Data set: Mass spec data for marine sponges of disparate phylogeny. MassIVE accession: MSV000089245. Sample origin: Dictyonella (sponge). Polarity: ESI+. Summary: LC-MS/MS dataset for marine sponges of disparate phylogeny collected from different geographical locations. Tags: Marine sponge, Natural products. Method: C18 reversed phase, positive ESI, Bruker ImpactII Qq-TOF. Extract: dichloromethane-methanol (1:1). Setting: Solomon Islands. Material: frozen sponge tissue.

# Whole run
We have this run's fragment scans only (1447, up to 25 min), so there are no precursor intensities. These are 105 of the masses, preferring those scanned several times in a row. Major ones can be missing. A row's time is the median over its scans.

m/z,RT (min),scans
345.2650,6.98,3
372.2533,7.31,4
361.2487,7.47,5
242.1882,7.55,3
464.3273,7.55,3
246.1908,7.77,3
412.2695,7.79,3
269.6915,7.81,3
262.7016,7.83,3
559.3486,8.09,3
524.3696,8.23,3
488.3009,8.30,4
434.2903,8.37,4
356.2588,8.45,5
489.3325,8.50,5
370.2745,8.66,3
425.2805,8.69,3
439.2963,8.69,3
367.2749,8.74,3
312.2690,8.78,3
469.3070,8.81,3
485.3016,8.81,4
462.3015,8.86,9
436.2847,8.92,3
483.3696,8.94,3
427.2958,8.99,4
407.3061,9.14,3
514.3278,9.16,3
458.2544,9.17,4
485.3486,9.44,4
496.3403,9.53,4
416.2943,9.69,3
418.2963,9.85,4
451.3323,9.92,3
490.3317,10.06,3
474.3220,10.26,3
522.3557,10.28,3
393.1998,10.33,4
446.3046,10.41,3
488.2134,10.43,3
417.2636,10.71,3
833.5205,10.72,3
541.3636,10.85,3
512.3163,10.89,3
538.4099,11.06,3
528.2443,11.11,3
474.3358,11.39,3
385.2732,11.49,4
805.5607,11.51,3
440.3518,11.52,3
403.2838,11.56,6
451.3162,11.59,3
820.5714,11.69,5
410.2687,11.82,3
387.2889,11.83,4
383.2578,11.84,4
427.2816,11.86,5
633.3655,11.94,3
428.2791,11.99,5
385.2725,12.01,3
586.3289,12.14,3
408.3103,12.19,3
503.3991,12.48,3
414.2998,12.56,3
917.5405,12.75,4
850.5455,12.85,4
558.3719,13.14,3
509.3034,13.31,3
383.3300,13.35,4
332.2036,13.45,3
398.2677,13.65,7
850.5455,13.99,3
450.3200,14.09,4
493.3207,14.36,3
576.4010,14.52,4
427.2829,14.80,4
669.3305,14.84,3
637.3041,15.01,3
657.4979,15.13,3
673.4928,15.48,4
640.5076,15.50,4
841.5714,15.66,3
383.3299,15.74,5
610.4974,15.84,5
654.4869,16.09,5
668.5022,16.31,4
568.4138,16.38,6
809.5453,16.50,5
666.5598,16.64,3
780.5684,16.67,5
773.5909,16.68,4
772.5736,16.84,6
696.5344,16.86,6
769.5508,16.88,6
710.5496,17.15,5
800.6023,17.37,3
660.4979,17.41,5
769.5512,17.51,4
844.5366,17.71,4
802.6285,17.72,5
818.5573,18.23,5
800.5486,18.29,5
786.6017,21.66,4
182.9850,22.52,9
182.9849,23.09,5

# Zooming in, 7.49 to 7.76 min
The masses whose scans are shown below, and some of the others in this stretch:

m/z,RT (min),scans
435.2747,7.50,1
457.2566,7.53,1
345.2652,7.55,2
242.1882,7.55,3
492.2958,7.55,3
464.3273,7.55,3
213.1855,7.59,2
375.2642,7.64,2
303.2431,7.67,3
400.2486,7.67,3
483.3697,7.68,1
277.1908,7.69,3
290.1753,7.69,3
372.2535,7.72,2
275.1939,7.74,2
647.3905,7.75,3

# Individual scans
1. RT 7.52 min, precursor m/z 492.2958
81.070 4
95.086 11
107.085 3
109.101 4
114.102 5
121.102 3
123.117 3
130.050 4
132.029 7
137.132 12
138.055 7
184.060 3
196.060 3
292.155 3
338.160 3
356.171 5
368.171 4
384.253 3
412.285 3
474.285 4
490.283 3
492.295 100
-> Composition C27H42NO7+; not identified further.

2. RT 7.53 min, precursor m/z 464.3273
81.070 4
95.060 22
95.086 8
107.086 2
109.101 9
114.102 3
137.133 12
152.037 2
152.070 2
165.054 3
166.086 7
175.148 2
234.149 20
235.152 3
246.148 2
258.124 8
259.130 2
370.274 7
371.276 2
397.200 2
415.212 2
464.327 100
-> Small ions: 109.101 C8H13+, 107.086 C8H11+, 95.086 C7H11+, 95.060 C5H7N2+, 81.070 C6H9+. Candidate ion formulas, none certain: C29H42N3O2+, score 0.22.

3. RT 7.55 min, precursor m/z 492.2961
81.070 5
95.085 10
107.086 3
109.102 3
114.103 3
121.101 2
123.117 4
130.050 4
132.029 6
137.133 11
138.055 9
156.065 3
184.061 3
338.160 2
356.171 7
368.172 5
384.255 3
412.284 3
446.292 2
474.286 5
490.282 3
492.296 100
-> Composition C27H42NO7+; not identified further.

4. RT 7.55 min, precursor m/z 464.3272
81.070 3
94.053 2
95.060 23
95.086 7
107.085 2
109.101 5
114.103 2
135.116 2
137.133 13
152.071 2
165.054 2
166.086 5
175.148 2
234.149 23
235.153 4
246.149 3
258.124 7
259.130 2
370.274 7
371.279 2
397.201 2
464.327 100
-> Small ions: 109.101 C8H13+, 107.085 C8H11+, 95.086 C7H11+, 95.060 C5H7N2+, 81.070 C6H9+. Candidate ion formulas, none certain: C29H42N3O2+, score 0.20.

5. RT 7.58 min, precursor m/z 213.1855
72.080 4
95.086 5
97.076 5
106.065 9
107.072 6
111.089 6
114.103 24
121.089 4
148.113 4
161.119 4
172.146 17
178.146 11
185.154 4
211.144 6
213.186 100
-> Mass differences fit C2H4 to 185.154. Tentative composition C13H25O2+.

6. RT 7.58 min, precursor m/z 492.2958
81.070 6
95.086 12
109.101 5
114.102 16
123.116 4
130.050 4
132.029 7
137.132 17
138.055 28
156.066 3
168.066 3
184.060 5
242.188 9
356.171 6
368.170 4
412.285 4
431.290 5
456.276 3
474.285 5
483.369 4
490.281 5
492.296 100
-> Composition C27H42NO7+; not identified further.

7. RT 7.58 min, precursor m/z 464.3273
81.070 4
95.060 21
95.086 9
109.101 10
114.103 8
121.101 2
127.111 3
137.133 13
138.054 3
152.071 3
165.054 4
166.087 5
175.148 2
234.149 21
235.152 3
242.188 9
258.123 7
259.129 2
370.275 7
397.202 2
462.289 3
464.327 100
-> Small ions: 121.101 C9H13+, 109.101 C8H13+, 95.086 C7H11+, 95.060 C5H7N2+, 81.070 C6H9+. Candidate ion formulas, none certain: C29H42N3O2+, score 0.24.

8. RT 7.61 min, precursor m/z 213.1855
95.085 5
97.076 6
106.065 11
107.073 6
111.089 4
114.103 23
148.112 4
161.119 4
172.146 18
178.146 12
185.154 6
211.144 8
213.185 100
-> Mass differences fit C2H4 to 185.154. Tentative composition C13H25O2+.

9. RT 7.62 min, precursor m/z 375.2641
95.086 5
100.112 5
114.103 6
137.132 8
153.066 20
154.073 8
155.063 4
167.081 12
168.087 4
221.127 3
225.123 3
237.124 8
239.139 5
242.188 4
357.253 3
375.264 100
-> Tentative composition C22H35N2O3+.

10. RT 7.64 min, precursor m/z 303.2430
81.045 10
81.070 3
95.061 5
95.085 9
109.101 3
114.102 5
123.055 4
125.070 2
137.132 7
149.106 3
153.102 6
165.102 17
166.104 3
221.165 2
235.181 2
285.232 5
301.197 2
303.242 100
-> C19H31N2O+; most likely C19H30N2O as [M+H]+. No structure assigned. Likely class: Prenol lipids.

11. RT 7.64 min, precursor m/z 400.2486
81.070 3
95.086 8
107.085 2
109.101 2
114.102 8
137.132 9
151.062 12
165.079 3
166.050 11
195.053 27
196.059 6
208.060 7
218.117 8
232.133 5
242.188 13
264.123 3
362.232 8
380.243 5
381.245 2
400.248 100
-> Tentative composition C24H34NO4+. This spectrum alone may not be enough to confirm it.
Candidates for C24H33NO4 [M+H]+, with the chance of each: CC=CC=CC1C=CC2CC(C)CCC2C1(C)C(=O)C1C(=O)NC(C(C)O)C1=O, p=0.12 | CC=CC=CC1C=CC2CC(C)CCC2C1(C)C(O)=C1C(=O)C(CO)N(C)C1=O, p=0.06 | not listed, p=0.82

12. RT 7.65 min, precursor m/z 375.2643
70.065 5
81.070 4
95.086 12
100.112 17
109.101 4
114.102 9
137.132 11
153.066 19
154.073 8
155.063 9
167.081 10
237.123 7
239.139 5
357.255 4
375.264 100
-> Tentative composition C22H35N2O3+.

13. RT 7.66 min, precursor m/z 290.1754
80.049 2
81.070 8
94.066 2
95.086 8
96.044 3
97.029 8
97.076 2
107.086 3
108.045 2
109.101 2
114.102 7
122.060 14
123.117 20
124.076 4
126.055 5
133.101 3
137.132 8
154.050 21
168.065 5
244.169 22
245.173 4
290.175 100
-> Composition C17H24NO3+; not identified further.

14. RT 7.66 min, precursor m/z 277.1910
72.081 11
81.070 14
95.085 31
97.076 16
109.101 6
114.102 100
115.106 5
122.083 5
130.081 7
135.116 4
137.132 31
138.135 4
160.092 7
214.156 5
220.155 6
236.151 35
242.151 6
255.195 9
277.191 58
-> Small ions: 109.101 C8H13+, 97.076 C5H9N2+, 95.085 C7H11+, 81.070 C6H9+, 72.081 C4H10N+.

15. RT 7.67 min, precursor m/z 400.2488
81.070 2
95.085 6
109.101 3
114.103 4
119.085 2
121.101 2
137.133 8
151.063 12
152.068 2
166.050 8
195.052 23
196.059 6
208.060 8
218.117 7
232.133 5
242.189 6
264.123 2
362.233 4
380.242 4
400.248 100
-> Small ions: 121.101 C9H13+, 109.101 C8H13+, 95.085 C7H11+, 81.070 C6H9+. Candidate ion formulas, none certain: C24H34NO4+, score 0.73. Top candidate: [M+H]+ of C24H33NO4.

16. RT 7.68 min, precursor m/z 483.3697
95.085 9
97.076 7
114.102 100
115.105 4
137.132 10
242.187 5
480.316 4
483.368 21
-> Small ions: 97.076 C5H9N2+, 95.085 C7H11+. Candidate ion formulas, none certain: C29H47N4O2+, score 0.09.

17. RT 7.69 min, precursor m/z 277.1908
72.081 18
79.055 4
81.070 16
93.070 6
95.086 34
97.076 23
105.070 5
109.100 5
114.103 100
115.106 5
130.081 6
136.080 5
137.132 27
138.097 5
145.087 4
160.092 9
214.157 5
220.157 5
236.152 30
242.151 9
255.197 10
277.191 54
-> Small ions: 97.076 C5H9N2+, 95.086 C7H11+, 93.070 C7H9+, 81.070 C6H9+, 72.081 C4H10N+. Candidate ion formulas, none certain: C16H25N2O2+, score 0.30.

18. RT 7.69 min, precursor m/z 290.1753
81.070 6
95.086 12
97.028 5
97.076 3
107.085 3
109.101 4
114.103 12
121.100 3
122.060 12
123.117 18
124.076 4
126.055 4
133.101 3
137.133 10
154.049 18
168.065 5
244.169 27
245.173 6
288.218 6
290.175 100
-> Composition C17H24NO3+; not identified further.

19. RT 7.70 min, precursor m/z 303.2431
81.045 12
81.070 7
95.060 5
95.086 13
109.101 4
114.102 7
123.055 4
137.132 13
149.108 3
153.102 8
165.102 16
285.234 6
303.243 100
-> C19H31N2O+; most likely C19H30N2O as [M+H]+. No structure assigned. Likely class: Prenol lipids.

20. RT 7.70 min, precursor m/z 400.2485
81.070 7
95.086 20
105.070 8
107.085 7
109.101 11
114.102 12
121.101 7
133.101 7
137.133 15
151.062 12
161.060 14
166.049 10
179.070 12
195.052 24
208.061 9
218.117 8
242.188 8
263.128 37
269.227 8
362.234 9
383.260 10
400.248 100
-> Small ions: 121.101 C9H13+, 109.101 C8H13+, 107.085 C8H11+, 105.070 C8H9+, 95.086 C7H11+. Candidate ion formulas, none certain: C24H34NO4+, score 0.68. Top candidate: [M+H]+ of C24H33NO4.

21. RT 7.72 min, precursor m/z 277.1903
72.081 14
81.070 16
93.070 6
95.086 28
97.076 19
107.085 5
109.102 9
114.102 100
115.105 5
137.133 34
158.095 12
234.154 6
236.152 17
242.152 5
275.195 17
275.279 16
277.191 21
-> Small ions: 109.102 C8H13+, 97.076 C5H9N2+, 95.086 C7H11+, 81.070 C6H9+, 72.081 C4H10N+.

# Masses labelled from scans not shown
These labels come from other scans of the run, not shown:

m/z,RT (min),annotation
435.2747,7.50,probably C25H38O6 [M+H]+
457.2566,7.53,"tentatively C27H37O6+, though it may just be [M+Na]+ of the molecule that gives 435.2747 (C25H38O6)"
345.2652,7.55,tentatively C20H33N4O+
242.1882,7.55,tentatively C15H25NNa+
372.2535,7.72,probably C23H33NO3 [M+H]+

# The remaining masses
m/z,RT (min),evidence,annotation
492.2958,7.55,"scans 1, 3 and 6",C27H42NO7+
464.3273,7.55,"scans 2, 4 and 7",unlabelled
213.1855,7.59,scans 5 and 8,tentatively C13H25O2+
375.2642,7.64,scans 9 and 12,tentatively C22H35N2O3+
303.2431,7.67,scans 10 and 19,probably C19H30N2O [M+H]+
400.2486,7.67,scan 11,tentatively C24H34NO4+
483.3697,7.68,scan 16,unlabelled
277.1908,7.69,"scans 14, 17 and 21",unlabelled
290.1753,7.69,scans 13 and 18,C17H24NO3+
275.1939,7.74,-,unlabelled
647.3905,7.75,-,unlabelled